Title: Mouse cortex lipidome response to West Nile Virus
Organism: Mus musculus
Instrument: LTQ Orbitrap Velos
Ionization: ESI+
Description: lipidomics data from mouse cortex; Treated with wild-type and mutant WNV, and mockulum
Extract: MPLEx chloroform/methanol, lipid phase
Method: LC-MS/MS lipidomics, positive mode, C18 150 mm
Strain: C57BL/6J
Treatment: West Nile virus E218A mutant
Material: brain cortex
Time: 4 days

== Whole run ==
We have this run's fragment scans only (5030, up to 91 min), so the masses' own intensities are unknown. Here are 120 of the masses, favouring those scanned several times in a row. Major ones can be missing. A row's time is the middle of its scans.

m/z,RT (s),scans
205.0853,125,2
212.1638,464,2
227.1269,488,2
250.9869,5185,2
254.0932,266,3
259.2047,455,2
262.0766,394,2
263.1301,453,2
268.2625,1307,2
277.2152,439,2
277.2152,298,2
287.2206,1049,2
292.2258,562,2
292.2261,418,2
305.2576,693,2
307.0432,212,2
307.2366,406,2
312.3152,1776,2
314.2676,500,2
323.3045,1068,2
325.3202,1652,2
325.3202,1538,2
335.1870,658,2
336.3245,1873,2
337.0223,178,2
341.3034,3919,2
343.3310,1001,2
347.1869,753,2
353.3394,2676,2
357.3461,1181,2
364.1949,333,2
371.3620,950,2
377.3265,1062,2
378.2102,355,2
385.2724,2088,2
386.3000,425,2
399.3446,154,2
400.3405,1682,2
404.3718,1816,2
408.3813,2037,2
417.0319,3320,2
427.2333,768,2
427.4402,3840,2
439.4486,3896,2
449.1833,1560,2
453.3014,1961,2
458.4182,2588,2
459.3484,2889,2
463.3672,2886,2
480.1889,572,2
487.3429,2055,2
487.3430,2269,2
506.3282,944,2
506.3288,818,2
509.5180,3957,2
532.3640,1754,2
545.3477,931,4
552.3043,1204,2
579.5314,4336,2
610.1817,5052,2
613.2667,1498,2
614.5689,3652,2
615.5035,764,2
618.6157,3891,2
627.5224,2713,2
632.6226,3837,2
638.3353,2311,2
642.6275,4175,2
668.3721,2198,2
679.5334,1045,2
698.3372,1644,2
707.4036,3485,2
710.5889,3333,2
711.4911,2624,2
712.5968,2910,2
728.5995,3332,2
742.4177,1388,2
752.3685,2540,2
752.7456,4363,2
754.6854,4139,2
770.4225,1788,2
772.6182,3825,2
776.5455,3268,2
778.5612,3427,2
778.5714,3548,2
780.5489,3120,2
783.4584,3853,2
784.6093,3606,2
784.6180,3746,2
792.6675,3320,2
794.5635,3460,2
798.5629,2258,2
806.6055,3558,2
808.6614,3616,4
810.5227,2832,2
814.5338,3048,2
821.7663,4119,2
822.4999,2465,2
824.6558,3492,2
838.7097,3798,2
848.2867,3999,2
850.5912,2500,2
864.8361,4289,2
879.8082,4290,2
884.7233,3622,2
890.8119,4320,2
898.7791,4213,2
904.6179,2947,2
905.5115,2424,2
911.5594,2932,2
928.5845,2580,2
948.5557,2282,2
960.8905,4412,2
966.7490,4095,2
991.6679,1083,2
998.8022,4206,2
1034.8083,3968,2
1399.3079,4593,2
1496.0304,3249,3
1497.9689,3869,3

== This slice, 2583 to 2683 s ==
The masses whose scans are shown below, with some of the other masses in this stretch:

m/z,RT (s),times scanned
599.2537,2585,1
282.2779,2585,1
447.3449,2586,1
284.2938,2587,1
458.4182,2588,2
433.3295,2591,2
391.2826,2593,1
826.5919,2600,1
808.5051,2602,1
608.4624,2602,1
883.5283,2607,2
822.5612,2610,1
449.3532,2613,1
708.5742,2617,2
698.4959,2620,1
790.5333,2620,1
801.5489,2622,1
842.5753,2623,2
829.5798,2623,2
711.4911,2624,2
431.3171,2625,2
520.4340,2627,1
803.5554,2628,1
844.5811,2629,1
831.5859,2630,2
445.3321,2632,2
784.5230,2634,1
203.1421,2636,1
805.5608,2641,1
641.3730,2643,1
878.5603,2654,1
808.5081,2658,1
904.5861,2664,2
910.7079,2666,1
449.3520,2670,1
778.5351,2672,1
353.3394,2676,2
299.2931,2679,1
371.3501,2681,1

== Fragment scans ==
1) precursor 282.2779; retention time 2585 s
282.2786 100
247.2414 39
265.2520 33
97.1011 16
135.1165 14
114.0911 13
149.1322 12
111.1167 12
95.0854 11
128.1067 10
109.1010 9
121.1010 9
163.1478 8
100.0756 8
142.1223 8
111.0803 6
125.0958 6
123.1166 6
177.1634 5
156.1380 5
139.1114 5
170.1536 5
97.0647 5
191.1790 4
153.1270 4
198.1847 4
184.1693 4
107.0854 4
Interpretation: A weak lead: FA 18:1 amide, C18H35NO, [M+H]+.
Assigned peaks:
95.0854 C7H11+
97.0647 C6H9O+
97.1011 C7H13+
100.0756 C5H10NO+
107.0854 C8H11+
109.1010 C8H13+
111.0803 C7H11O+
111.1167 C8H15+
114.0911 C6H12NO+
121.1010 C9H13+
123.1166 C9H15+
125.0958 C8H13O+
128.1067 C7H14NO+
135.1165 C10H15+
139.1114 C9H15O+
142.1223 C8H16NO+
149.1322 C11H17+
153.1270 C10H17O+
156.1380 C9H18NO+
170.1536 C10H20NO+
184.1693 C11H22NO+
198.1847 C12H24NO+
247.2414 C18H31+
265.2520 C18H33O+
282.2786 C18H36NO+ (precursor)

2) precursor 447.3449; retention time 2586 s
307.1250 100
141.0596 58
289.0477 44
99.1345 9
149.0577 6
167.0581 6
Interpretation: Tentative composition C28H47O4+. A better scan would help confirm this. Some main peaks are unassigned, so the spectrum may be mixed.

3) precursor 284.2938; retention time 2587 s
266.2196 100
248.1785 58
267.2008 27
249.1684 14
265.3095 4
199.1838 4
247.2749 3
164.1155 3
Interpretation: Tentative composition C18H38NO+. Some main peaks are unassigned, so the spectrum may be mixed.

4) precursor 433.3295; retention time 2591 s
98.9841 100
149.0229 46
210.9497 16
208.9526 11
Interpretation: Tentative composition C27H45O4+. Some main peaks are unassigned, so the spectrum may be mixed.

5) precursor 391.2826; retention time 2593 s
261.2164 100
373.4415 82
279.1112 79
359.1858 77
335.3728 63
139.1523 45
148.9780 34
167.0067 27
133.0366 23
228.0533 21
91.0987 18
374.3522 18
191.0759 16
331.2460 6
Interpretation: Tentative composition C24H39O4+. A better scan would help confirm this.

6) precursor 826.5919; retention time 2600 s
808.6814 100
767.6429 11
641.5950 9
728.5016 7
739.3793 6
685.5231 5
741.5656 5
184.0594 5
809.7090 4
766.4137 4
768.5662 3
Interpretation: Tentative composition C46H85NO9P+. A better scan would help confirm this. Some main peaks are unassigned, so the spectrum may be mixed.

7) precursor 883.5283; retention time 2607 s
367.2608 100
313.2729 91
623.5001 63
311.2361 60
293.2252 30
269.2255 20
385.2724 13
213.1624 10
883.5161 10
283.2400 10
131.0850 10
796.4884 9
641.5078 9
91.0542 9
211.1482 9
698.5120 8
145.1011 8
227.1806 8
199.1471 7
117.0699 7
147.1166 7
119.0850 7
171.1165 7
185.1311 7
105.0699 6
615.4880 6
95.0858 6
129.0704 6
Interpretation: Lipid PI 38:6 (C47H79O13P, [M+H]+); chains and positions are not fixed.
Assigned peaks:
91.0542 C7H7+
95.0858 C7H11+
105.0699 C8H9+
117.0699 C9H9+
119.0850 C9H11+
129.0704 C10H9+
131.0850 C10H11+
145.1011 C11H13+
147.1166 C11H15+
171.1165 C13H15+
199.1471 C15H19+
211.1482 C16H19+
269.2255 C20H29+
293.2252 C22H29+
311.2361 C22H31O+
313.2729 C19H37O3+
385.2724 C25H37O3+
615.4880 C39H68O3P+

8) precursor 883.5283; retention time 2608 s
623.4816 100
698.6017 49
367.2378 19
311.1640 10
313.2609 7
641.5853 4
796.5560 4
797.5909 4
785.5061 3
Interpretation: Probably PI 38:6, C47H79O13P, as [M+H]+. A better scan would help confirm this.
Assigned peaks:
311.1640 C20H23O3+
367.2378 C21H36O3P+
641.5853 C43H77O3+

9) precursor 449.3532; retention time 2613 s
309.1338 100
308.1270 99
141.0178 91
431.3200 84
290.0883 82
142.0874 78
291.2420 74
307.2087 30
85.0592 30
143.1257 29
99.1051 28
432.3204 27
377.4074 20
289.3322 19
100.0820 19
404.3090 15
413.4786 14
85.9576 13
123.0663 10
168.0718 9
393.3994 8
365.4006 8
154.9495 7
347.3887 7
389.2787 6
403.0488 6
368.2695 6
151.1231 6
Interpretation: By mass alone: 151.1231 C9H15N2+, 123.0663 C5H7N4+. No confident formula. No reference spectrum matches.

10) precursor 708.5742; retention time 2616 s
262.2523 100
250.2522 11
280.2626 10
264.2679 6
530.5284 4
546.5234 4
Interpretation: Probably HexCer 36:2;O2, C42H79NO8, as [M+H-H2O]+.
Assigned peaks:
250.2522 C17H32N+
262.2523 C18H32N+
264.2679 C18H34N+
280.2626 C18H34NO+

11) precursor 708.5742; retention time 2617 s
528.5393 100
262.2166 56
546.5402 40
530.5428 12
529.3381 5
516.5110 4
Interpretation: Tentative composition C42H78NO7+. A better scan would help confirm this.

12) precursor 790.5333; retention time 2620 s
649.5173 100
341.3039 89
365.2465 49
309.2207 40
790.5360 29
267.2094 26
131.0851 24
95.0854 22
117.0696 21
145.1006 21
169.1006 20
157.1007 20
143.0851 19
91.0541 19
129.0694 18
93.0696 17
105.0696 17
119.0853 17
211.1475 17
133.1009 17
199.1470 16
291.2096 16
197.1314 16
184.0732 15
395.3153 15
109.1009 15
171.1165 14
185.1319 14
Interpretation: Tentative composition C45H77NO8P+.
Assigned peaks:
91.0541 C7H7+
93.0696 C7H9+
95.0854 C7H11+
105.0696 C8H9+
109.1009 C8H13+
117.0696 C9H9+
119.0853 C9H11+
129.0694 C10H9+
131.0851 C10H11+
133.1009 C10H13+
143.0851 C11H11+
145.1006 C11H13+
157.1007 C12H13+
169.1006 C13H13+
171.1165 C13H15+
184.0732 C5H15NO4P+
185.1319 C14H17+
197.1314 C15H17+
199.1470 C15H19+
211.1475 C16H19+
267.2094 C20H27+
291.2096 C22H27+
309.2207 C22H29O+
341.3039 C21H41O3+
365.2465 C25H33O2+
395.3153 C24H43O4+
649.5173 C43H69O4+
790.5360 C45H77NO8P+ (precursor)

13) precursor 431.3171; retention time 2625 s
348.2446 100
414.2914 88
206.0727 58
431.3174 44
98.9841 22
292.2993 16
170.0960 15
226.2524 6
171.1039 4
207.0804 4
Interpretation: Precursor loses NH3 to 414.2914. By mass alone: 170.0960 C12H12N+. Formula candidates: C27H44ClN2+ 0.35. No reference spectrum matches.

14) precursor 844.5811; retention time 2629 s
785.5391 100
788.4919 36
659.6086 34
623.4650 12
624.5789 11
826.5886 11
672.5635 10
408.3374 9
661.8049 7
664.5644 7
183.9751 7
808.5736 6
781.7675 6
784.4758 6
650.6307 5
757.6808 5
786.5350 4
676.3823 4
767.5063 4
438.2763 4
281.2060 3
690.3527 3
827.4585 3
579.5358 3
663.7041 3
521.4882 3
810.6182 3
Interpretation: Tentative composition C49H83NO8P+. A better scan would help confirm this.

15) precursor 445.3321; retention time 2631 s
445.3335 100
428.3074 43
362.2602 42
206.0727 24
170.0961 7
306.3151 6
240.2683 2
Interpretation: Precursor loses NH3 to 428.3074. Formula candidates: C28H46ClN2+ 0.62. The first would be C28H45ClN2 as [M+H]+. Under C28H46ClN2+: fragments: 428.3074 C28H43ClN+, 362.2602 C23H37ClN+, 306.3151 C21H40N+, 240.2683 C16H34N+, 206.0727 C12H13ClN+, 170.0961 C12H12N+. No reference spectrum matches.

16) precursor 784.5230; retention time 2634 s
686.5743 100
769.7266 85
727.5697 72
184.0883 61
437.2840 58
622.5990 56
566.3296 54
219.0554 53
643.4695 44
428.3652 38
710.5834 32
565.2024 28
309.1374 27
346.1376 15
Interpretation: Tentative composition C48H70N3O6+. This ion alone may not settle the call.

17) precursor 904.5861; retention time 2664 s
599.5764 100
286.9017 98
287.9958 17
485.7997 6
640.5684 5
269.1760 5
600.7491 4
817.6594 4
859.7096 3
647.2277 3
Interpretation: Tentative composition C47H87NO13P+.
Assigned peaks:
599.5764 C41H75O2+

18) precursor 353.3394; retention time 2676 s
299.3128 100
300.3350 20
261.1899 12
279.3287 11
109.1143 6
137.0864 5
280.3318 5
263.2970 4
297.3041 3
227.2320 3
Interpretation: Tentative composition C23H45O2+. A better scan would help confirm this.

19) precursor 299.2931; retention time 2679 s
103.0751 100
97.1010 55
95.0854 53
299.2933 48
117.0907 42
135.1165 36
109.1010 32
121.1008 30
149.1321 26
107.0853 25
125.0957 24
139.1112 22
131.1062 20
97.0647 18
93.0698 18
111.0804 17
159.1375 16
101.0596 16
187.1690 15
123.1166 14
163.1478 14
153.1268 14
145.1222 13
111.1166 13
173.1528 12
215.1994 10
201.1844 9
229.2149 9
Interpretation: Composition C19H39O2+; not identified further. Class: Fatty Acyls.
Assigned peaks:
93.0698 C7H9+
95.0854 C7H11+
97.0647 C6H9O+
97.1010 C7H13+
101.0596 C5H9O2+
103.0751 C5H11O2+
107.0853 C8H11+
109.1010 C8H13+
111.0804 C7H11O+
111.1166 C8H15+
117.0907 C6H13O2+
121.1008 C9H13+
123.1166 C9H15+
125.0957 C8H13O+
131.1062 C7H15O2+
135.1165 C10H15+
139.1112 C9H15O+
145.1222 C8H17O2+
149.1321 C11H17+
153.1268 C10H17O+
159.1375 C9H19O2+
163.1478 C12H19+
173.1528 C10H21O2+
187.1690 C11H23O2+
201.1844 C12H25O2+
215.1994 C13H27O2+
229.2149 C14H29O2+
299.2933 C19H39O2+ (precursor)

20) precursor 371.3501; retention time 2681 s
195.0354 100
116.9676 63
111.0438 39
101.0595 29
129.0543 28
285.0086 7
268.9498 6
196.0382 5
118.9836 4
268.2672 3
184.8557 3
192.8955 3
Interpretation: By mass alone: 129.0543 C6H9O3+, 111.0438 C6H7O2+, 101.0595 C5H9O2+. No confident formula. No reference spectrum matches.

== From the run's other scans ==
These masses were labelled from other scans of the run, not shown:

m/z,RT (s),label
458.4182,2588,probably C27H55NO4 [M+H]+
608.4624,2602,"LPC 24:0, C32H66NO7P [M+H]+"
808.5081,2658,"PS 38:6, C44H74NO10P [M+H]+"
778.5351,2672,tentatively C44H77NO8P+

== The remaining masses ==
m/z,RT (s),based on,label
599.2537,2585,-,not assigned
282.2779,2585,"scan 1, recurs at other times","tentatively FA 18:1 amide, C18H35NO [M+H]+, usually a lab contaminant (perhaps background, or a peak's tail)"
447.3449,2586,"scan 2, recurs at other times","tentatively C28H47O4+ (the spectrum may be mixed) (perhaps background, or a peak's tail)"
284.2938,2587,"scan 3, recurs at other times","tentatively C18H38NO+ (the spectrum may be mixed) (perhaps background, or a peak's tail)"
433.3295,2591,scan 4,tentatively C27H45O4+ (the spectrum may be mixed)
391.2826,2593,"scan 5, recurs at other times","tentatively C24H39O4+ (perhaps background, or a peak's tail)"
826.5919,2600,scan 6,tentatively C46H85NO9P+ (the spectrum may be mixed)
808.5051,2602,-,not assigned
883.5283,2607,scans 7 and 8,"PI 38:6, C47H79O13P [M+H]+"
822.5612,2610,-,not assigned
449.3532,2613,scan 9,not assigned
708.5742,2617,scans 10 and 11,"likely HexCer 36:2;O2, C42H79NO8 [M+H-H2O]+"
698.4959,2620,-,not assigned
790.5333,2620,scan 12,tentatively C45H77NO8P+
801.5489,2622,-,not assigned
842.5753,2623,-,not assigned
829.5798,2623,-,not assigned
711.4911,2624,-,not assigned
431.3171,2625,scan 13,not assigned
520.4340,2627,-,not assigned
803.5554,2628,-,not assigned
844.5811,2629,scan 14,tentatively C49H83NO8P+
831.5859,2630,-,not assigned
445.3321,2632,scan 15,not assigned
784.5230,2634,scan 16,tentatively C48H70N3O6+
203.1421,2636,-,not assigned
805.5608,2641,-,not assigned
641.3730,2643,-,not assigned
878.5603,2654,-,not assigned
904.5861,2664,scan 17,tentatively C47H87NO13P+
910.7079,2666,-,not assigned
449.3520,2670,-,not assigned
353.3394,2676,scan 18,tentatively C23H45O2+
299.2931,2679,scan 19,C19H39O2+
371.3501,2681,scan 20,not assigned